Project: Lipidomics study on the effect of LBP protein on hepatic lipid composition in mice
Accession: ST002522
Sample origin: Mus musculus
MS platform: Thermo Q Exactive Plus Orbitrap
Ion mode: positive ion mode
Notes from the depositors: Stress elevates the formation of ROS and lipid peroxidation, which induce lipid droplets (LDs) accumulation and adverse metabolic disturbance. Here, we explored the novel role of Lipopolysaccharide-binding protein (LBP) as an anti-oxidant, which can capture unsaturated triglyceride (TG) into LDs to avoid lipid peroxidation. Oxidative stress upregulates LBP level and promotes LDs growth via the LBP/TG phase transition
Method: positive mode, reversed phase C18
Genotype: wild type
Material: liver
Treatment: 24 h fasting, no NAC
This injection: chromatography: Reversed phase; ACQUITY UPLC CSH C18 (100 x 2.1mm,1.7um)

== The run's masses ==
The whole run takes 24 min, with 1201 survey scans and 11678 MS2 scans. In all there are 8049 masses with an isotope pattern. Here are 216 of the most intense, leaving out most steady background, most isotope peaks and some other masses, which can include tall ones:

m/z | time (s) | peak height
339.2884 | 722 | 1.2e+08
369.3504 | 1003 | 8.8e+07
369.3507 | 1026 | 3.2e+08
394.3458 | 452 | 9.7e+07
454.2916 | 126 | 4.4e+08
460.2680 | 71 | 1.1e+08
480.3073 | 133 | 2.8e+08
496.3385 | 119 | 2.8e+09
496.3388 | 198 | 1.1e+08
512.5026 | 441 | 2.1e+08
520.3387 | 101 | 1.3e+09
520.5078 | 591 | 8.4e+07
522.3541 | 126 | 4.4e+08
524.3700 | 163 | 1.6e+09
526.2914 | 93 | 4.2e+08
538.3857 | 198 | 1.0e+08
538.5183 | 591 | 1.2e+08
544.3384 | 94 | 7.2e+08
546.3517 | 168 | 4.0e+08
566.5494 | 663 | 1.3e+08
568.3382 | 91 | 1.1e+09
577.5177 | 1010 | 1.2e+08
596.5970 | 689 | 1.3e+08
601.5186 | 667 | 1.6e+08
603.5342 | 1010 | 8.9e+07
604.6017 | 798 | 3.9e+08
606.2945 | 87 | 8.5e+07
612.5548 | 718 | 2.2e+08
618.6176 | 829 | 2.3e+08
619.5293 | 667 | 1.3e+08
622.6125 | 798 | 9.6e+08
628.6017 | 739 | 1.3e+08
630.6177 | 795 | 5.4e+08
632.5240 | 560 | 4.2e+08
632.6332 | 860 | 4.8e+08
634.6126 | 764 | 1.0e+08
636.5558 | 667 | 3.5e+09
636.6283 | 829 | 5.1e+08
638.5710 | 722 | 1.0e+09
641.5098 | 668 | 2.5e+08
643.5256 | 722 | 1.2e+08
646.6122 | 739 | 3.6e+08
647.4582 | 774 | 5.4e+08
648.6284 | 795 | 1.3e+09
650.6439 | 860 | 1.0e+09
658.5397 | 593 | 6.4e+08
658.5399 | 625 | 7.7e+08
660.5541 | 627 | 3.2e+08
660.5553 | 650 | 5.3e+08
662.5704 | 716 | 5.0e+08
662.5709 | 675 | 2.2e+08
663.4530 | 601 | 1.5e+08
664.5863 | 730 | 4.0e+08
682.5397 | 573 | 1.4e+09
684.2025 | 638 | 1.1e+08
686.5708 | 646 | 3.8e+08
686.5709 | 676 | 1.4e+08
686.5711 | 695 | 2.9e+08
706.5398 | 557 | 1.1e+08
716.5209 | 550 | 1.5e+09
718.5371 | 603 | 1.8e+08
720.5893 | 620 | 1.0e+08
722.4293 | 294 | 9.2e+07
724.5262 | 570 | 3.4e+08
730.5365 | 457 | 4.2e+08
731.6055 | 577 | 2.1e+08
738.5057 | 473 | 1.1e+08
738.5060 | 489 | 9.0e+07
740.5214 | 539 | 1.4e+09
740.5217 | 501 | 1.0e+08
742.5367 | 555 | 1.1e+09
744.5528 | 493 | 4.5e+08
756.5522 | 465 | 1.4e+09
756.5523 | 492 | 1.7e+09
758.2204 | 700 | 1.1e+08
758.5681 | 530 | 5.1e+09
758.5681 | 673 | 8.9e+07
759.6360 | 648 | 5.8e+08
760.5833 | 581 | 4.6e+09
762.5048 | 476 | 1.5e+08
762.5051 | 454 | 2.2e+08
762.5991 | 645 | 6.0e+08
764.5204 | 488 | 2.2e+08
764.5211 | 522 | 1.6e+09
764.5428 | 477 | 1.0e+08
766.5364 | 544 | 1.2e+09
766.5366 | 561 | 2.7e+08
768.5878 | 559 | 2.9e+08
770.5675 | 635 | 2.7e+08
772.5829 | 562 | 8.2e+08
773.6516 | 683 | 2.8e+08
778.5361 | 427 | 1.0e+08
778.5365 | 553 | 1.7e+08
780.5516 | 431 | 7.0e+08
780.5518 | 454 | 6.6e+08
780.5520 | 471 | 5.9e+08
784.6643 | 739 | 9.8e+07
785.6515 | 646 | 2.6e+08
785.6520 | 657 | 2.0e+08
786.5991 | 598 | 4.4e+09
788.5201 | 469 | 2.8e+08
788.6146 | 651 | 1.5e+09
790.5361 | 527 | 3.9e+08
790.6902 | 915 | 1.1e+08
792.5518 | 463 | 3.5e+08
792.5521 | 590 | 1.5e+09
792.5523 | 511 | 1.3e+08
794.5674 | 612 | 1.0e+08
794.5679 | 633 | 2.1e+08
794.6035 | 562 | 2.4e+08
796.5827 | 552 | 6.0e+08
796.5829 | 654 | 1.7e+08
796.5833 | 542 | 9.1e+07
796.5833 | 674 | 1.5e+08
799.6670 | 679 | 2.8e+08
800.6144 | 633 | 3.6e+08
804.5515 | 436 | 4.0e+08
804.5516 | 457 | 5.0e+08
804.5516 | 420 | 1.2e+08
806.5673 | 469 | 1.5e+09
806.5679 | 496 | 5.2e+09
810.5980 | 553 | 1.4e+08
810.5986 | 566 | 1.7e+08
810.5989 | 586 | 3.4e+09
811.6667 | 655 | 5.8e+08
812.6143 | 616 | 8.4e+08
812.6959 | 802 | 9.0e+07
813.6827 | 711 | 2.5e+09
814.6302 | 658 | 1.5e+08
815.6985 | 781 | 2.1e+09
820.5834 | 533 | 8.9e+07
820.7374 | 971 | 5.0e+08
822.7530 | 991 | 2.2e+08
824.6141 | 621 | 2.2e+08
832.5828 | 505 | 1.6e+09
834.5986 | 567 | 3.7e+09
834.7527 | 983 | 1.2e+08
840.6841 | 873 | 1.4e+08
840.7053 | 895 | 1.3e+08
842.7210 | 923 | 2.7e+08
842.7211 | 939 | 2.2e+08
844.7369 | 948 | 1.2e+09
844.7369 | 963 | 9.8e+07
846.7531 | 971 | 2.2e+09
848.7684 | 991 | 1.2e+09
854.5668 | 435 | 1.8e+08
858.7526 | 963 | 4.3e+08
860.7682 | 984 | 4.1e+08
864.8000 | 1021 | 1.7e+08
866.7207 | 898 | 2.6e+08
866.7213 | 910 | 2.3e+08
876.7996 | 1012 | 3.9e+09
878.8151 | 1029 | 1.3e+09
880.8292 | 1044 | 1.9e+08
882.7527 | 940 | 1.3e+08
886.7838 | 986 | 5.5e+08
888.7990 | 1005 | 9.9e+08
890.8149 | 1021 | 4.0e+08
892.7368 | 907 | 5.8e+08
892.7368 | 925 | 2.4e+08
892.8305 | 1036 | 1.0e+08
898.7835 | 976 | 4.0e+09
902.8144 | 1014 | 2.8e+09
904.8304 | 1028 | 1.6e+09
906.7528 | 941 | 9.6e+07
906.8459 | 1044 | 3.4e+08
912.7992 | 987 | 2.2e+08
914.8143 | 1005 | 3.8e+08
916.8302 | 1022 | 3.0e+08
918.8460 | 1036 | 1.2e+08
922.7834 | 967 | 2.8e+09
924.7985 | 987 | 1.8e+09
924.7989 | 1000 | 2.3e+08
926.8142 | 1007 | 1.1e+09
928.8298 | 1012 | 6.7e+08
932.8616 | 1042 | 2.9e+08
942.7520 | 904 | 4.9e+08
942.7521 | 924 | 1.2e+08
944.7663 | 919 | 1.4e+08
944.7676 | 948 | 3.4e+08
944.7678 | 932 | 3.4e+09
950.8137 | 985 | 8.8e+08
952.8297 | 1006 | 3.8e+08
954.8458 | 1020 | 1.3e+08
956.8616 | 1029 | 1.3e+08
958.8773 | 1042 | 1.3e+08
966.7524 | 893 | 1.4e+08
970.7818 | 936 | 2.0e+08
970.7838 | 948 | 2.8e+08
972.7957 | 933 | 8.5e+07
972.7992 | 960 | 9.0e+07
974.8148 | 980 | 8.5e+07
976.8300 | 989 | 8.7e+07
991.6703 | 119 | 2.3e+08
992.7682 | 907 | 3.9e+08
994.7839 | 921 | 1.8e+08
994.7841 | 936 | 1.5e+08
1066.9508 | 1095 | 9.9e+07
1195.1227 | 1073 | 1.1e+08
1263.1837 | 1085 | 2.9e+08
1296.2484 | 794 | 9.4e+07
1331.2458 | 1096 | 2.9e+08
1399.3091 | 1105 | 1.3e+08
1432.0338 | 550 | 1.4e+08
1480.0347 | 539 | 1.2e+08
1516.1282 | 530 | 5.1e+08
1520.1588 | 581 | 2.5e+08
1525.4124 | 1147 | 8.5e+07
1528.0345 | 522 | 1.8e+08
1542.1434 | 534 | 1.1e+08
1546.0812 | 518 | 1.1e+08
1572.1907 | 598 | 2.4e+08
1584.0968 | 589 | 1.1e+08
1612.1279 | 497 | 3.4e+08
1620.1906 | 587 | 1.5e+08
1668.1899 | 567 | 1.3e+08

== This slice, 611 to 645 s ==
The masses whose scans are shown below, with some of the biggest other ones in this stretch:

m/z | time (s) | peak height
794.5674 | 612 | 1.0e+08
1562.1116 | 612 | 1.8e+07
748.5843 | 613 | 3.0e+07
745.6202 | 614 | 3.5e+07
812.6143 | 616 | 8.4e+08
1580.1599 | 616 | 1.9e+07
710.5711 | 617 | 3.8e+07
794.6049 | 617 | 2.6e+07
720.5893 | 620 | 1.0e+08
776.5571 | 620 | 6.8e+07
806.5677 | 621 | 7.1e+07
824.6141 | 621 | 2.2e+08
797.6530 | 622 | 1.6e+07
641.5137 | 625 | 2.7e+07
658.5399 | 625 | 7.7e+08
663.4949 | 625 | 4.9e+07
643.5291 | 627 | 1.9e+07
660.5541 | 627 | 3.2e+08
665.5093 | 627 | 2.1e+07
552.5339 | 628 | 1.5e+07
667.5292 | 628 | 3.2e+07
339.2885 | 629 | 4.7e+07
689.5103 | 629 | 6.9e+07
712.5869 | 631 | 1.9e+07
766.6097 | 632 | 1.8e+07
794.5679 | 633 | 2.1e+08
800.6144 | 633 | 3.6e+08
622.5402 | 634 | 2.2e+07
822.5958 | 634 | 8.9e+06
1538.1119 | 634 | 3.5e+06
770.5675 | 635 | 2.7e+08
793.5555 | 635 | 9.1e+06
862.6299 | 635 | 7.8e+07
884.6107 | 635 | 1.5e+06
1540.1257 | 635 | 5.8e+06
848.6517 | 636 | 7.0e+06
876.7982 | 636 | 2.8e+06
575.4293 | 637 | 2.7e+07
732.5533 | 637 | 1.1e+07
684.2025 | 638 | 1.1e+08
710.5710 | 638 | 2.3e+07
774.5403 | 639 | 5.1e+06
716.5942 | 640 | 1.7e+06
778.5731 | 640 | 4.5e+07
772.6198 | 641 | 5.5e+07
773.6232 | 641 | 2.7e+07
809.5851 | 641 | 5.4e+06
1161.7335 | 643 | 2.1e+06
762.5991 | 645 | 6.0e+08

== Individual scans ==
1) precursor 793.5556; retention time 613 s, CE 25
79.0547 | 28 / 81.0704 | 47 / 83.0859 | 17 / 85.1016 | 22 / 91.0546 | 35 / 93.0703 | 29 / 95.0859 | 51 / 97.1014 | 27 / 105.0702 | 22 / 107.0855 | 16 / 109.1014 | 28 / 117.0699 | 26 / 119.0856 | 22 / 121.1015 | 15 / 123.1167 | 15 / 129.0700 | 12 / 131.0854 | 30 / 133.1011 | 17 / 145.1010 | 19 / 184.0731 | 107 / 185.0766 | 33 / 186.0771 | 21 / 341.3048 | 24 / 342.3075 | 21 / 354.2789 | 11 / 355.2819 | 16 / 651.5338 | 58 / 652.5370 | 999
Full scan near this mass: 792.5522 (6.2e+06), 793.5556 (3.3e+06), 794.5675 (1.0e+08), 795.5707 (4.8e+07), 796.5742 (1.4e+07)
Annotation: Ion formula C45H79NO8P+; adduct and structure open. Estimated probability 0.97. Class: Glycerophospholipids. The selected precursor is its M+1 isotope peak.

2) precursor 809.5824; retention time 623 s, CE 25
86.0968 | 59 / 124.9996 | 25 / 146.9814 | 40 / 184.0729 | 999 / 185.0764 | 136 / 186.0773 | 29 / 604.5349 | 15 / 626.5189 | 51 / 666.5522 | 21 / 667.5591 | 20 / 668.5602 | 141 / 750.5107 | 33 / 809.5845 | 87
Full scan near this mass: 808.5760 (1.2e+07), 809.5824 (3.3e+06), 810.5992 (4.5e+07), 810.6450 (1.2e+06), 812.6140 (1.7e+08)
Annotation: Ion formula probably C45H82N2O8P+. This ion alone may not settle the call. Estimated probability 0.89.
Peak formulas, by exact mass: 809.5845 C45H82N2O8P+ precursor | 184.0729 C5H15NO4P+ | 86.0968 C5H12N+

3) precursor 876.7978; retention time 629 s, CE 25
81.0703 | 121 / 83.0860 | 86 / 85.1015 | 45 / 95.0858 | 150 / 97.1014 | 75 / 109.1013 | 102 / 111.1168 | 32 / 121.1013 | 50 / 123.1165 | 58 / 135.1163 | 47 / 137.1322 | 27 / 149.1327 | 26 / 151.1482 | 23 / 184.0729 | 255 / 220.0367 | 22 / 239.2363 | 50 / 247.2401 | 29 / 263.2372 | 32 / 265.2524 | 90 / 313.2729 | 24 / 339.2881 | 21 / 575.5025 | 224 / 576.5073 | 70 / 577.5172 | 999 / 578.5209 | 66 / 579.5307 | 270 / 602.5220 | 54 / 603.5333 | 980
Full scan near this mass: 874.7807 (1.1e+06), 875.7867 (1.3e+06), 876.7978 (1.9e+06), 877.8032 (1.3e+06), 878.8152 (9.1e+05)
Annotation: [M+NH4]+ of TG 52:2, C55H102O6 (rule-based lipid annotation). Sum composition; the individual chains are not resolved.
Peak formulas, by exact mass: 603.5333 C39H71O4+ | 575.5025 C37H67O4+ | 265.2524 C18H33O+ | 239.2363 C16H31O+ | 135.1163 C10H15+ | 123.1165 C9H15+ | 121.1013 C9H13+ | 109.1013 C8H13+ | 97.1014 C7H13+ | 95.0858 C7H11+ | 85.1015 C6H13+ | 83.0860 C6H11+ | 81.0703 C6H9+

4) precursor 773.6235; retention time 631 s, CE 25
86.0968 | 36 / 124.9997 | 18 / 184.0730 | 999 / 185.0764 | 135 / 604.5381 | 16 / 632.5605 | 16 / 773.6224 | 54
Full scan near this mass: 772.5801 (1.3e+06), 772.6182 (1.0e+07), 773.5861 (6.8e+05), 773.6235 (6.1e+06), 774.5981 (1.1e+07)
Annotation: Likely the lipid PC O-36:2 (C44H86NO7P, [M+H]+). The selected precursor is its M+1 isotope peak. Estimated probability 0.90.

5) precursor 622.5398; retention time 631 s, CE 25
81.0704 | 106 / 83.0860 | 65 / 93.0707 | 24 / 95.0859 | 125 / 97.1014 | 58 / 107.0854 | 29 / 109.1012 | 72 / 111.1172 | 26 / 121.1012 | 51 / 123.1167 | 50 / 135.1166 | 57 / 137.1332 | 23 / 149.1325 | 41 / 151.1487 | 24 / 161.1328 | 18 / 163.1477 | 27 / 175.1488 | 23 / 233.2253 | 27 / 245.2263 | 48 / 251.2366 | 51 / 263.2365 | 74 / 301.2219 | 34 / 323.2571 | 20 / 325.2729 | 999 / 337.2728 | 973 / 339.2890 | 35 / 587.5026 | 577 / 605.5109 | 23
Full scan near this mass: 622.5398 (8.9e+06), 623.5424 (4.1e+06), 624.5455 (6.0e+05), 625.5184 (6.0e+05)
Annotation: Lipid: DG 17:1_18:2 (C38H68O5, [M+NH4]+).
Peak formulas, by exact mass: 587.5026 C38H67O4+ (loss of H2O + NH3) | 337.2728 C21H37O3+ | 325.2729 C20H37O3+ | 263.2365 C18H31O+ | 251.2366 C17H31O+ | 245.2263 C18H29+ | 149.1325 C11H17+ | 135.1166 C10H15+ | 123.1167 C9H15+ | 121.1012 C9H13+ | 109.1012 C8H13+ | 97.1014 C7H13+ | 95.0859 C7H11+ | 83.0860 C6H11+ | 81.0704 C6H9+

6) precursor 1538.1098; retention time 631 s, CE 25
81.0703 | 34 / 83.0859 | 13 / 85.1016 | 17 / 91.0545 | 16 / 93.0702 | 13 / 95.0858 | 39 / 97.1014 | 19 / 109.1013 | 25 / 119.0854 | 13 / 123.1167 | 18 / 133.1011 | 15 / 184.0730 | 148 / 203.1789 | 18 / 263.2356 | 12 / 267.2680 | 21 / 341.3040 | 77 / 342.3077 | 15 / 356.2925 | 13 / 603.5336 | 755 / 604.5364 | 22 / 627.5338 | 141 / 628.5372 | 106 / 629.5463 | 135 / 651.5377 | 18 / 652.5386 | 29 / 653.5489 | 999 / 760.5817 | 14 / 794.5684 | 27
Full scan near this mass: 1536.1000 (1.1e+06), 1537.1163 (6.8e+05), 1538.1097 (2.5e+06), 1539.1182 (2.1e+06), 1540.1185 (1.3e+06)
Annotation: Ion formula probably C84H160N2NaO16P2+. This ion alone may not settle the call. Some main peaks are unassigned, so the spectrum may be mixed.

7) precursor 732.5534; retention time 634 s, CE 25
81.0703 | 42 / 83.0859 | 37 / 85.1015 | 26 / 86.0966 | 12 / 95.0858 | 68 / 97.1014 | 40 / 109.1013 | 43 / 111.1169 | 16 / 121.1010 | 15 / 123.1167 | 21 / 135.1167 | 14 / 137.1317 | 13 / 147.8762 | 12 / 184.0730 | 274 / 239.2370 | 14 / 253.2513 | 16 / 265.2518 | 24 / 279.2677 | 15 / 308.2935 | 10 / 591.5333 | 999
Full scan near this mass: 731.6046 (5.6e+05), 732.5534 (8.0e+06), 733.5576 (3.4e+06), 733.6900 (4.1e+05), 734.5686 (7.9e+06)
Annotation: Ion formula C40H79NO8P+; adduct and structure open. Estimated probability 1.00. Class: Glycerophospholipids.
Peak formulas, by exact mass: 591.5333 C38H71O4+ | 184.0730 C5H15NO4P+ | 109.1013 C8H13+ | 95.0858 C7H11+ | 81.0703 C6H9+

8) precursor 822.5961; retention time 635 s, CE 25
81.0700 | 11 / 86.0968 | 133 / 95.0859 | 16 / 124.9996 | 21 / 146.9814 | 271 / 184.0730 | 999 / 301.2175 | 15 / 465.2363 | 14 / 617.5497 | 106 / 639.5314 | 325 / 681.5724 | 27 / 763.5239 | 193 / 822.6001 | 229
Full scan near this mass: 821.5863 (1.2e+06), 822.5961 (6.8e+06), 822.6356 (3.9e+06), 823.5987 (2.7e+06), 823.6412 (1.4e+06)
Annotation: Ion formula C45H86NNaO8P+; adduct and structure open. This ion alone may not settle the call. Estimated probability 0.98.
Peak formulas, by exact mass: 822.6001 C45H86NNaO8P+ precursor | 763.5239 C42H77NaO8P+ (loss of C3H9N) | 146.9814 C2H5NaO4P+ | 86.0968 C5H12N+

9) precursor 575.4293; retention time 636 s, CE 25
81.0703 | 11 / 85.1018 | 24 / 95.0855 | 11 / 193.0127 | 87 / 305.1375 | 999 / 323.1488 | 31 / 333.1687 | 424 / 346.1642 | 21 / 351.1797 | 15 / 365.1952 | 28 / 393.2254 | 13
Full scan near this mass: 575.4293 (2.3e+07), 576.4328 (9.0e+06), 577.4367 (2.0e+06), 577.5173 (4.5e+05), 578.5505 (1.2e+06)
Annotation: [M+H]+ of C35H58O6; a weak lead is 4-O-decyl 1-O,2-O-dioctyl benzene-1,2,4-tricarboxylate, CCCCCCCCCCOC(=O)c1ccc(C(=O)OCCCCCCCC)c(C(=O)OCCCCCCCC)c1 or something close to it. Estimated probability 0.53. Class: Benzene and substituted derivatives.
Peak formulas, by exact mass: 333.1687 C19H25O5+ | 305.1375 C17H21O5+ | 193.0127 C9H5O5+

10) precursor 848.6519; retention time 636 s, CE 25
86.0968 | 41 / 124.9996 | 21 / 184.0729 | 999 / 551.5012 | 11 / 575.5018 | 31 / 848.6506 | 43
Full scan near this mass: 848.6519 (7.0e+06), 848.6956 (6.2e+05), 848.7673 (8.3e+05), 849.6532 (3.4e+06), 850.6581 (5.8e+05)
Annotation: Level 3: PC O-42:6 | C50H90NO7P | [M+H]+. Sum composition; the individual chains are not resolved.
Peak formulas, by exact mass: 848.6506 C50H91NO7P+ precursor | 184.0729 C5H15NO4P+ | 86.0968 C5H12N+

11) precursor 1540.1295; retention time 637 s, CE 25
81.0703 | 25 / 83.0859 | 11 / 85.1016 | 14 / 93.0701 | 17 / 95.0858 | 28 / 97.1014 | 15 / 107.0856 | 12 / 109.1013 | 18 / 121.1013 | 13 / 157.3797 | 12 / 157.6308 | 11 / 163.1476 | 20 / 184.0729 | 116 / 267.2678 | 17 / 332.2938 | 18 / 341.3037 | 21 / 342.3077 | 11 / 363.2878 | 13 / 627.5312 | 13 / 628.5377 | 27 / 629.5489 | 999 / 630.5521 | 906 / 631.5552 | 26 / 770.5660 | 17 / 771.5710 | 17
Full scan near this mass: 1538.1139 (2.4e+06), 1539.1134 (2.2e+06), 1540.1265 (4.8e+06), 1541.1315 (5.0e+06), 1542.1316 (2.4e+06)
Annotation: Ion formula C86H161N2O16P2+; adduct and structure open. This ion alone may not settle the call. Some main peaks are unassigned, so the spectrum may be mixed.

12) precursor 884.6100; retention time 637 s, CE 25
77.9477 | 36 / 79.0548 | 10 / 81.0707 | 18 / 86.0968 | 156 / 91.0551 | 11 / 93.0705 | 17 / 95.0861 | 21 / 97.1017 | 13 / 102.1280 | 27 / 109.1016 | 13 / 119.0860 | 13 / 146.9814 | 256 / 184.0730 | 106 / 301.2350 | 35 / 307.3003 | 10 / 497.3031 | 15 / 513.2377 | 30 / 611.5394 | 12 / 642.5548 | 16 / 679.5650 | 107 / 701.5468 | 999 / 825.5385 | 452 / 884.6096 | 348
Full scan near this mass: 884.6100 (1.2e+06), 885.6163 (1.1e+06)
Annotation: Ion C50H88NNaO8P+, likely [M+Na]+ of C50H88NO8P; structure open. Estimated probability 0.97. Class: Glycerophospholipids.
Peak formulas, by exact mass: 884.6096 C50H88NNaO8P+ precursor | 825.5385 C47H79NaO8P+ (loss of C3H9N) | 146.9814 C2H5NaO4P+ | 86.0968 C5H12N+

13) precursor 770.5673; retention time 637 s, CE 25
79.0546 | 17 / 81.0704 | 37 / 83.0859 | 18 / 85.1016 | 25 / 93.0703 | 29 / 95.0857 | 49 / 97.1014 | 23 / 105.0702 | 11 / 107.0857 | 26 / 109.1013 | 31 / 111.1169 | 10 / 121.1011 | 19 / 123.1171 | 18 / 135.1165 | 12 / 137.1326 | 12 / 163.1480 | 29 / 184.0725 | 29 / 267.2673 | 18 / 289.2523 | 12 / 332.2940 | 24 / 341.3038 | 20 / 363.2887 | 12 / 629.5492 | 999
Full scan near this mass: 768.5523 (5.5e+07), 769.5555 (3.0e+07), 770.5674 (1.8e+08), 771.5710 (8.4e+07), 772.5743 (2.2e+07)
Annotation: Fragments are those of a phosphatidylethanolamine. Mass fits PE 38:3, C43H80NO8P, as [M+H]+.
Peak formulas, by exact mass: 629.5492 C41H73O4+ | 95.0857 C7H11+

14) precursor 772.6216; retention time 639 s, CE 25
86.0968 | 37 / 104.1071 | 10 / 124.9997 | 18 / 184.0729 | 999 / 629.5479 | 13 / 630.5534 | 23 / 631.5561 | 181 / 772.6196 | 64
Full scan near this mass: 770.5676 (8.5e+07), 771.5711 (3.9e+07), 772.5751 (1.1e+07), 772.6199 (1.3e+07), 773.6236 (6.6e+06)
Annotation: Level 3: PC O-36:2 | C44H86NO7P | [M+H]+. Only the total of carbons and double bonds is known.
Peak formulas, by exact mass: 772.6196 C44H87NO7P+ precursor | 184.0729 C5H15NO4P+

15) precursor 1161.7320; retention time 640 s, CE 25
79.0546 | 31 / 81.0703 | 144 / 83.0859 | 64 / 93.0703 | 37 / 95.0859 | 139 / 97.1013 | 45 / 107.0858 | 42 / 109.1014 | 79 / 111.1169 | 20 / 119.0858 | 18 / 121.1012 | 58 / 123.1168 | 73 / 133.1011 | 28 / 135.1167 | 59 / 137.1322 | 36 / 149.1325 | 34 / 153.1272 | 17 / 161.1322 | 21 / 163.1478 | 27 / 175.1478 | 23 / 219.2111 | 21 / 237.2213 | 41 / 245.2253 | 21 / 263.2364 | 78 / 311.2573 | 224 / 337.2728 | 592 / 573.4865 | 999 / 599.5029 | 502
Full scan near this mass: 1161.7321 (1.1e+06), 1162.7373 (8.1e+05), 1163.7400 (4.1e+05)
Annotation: Ion formula probably C61H111O16P2+. Some main peaks are unassigned, so the spectrum may be mixed.

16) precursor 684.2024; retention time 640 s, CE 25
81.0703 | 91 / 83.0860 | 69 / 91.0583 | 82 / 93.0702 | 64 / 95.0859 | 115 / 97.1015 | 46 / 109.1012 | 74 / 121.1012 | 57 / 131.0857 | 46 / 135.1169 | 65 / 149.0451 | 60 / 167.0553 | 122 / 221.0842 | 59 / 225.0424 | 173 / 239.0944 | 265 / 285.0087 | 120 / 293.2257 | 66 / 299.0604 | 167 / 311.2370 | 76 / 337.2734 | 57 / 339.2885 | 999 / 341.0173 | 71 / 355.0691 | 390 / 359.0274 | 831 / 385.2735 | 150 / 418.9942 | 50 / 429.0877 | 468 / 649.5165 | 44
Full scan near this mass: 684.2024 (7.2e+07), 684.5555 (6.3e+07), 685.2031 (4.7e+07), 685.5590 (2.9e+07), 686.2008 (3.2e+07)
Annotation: Likely siloxane background ion. A better scan would help confirm this. Estimated probability 0.93.

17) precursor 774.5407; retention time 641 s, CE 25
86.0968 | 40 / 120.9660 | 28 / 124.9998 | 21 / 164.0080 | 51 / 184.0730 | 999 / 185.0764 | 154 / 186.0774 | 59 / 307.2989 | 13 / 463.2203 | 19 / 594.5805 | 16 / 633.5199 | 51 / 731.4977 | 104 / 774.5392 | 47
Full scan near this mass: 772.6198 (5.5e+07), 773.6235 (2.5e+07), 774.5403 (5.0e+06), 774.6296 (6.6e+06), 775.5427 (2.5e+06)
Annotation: Ion formula probably C43H78NNaO7P+. This ion alone may not settle the call. Estimated probability 0.63. The spectrum may be mixed.
Peak formulas, by exact mass: 774.5392 C43H78NNaO7P+ precursor | 731.4977 C41H73NaO7P+ (loss of C2H5N) | 633.5199 C41H70NaO3+ | 164.0080 C2H8NNaO4P+ | 86.0968 C5H12N+

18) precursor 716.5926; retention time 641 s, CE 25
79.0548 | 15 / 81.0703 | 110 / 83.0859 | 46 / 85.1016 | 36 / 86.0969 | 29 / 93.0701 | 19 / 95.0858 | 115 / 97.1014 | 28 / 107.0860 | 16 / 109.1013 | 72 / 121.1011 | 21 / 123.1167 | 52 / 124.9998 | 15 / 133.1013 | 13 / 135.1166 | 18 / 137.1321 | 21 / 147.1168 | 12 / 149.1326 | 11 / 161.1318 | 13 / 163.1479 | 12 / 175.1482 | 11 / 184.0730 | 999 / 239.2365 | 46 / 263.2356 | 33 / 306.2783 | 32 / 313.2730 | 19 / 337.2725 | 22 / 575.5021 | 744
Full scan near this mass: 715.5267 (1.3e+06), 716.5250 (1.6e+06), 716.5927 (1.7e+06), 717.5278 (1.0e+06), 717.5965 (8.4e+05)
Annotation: Tentatively the lipid PE O-36:0 (C41H84NO7P, [M+H-H2O]+). Estimated probability 0.59.
Peak formulas, by exact mass: 239.2365 C16H31O+ | 184.0730 C5H15NO4P+ | 123.1167 C9H15+ | 109.1013 C8H13+ | 95.0858 C7H11+ | 83.0859 C6H11+ | 81.0703 C6H9+

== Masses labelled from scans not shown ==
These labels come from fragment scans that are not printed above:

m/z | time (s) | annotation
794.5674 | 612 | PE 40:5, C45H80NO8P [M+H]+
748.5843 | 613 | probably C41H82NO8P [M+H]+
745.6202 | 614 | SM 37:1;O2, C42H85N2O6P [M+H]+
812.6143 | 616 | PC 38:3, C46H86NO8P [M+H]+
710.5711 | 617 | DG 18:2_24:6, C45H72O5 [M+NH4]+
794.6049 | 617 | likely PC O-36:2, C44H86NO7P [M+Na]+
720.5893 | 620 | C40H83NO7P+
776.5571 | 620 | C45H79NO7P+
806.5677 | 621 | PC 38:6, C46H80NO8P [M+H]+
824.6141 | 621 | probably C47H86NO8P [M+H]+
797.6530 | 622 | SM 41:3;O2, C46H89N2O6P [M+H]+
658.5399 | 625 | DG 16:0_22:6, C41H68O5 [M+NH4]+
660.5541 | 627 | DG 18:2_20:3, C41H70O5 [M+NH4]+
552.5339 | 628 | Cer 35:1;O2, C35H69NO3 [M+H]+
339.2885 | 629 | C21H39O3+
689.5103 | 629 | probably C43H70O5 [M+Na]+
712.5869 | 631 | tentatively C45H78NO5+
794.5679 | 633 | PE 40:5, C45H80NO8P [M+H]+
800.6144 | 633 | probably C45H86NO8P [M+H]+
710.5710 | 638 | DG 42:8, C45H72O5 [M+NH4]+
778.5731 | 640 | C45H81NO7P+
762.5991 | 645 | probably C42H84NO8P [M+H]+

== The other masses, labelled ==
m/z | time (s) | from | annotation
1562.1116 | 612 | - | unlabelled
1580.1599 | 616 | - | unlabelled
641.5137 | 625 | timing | probably [M+H]+ of the molecule that gives 658.5399 (DG 16:0_22:6)
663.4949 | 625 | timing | probably [M+Na]+ of the molecule that gives 658.5399 (DG 16:0_22:6)
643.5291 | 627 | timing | probably [M+H]+ of the molecule that gives 660.5541 (DG 18:2_20:3)
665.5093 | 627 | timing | probably [M+Na]+ of the molecule that gives 660.5541 (DG 18:2_20:3)
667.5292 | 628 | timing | probably [M+H]+ of the molecule that gives 689.5103 (C43H70O5)
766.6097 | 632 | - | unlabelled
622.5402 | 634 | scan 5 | DG 17:1_18:2, C38H68O5 [M+NH4]+
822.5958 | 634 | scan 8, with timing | probably [M+Na]+ of the molecule that gives 800.6144 (C45H86NO8P)
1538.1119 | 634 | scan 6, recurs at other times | tentatively C84H160N2NaO16P2+ (the spectrum may be mixed) (perhaps background, or a peak's tail)
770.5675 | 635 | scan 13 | PE 38:3, C43H80NO8P [M+H]+
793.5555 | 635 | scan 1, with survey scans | probably an isotope peak of 792.5519
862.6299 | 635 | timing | probably [M+H]+ of the molecule that gives 884.6107 (C50H88NO8P)
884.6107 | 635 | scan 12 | probably C50H88NO8P [M+Na]+
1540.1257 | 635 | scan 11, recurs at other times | probably C86H161N2O16P2+ (the spectrum may be mixed) (perhaps background, or a peak's tail)
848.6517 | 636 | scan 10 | PC O-42:6, C50H90NO7P [M+H]+
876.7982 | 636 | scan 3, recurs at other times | TG 52:2, C55H102O6 [M+NH4]+ (perhaps background, or a peak's tail)
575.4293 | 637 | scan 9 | tentatively 4-O-decyl 1-O,2-O-dioctyl benzene-1,2,4-tricarboxylate or an isomer, C35H58O6 [M+H]+, usually a lab contaminant
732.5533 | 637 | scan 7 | C40H79NO8P+
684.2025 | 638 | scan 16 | probably a siloxane background ion
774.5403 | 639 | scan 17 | tentatively C43H78NNaO7P+ (the spectrum may be mixed)
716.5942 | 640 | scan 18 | tentatively PE O-36:0, C41H84NO7P [M+H-H2O]+
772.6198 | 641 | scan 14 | PC O-36:2, C44H86NO7P [M+H]+
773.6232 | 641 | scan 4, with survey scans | probably an isotope peak of 772.6198
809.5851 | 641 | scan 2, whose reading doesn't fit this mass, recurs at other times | unlabelled (perhaps background, or a peak's tail)
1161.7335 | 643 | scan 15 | tentatively C61H111O16P2+ (the spectrum may be mixed)

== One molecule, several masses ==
- At 625 s, 3 masses probably come from one molecule, DG 16:0_22:6 (C41H68O5): 658.5399 [M+NH4]+, 641.5137 [M+H]+ and 663.4949 [M+Na]+.
- At 627 s, 3 masses probably come from one molecule, DG 18:2_20:3 (C41H70O5): 660.5541 [M+NH4]+, 643.5291 [M+H]+ and 665.5093 [M+Na]+.
- At 629 s, 2 masses probably come from one molecule, C43H70O5: 689.5103 [M+Na]+ and 667.5292 [M+H]+.
- At 633 s, 2 masses probably come from one molecule, C45H86NO8P: 800.6144 [M+H]+ and 822.5958 [M+Na]+.
- At 635 s, 2 masses probably come from one molecule, C50H88NO8P: 884.6107 [M+Na]+ and 862.6299 [M+H]+.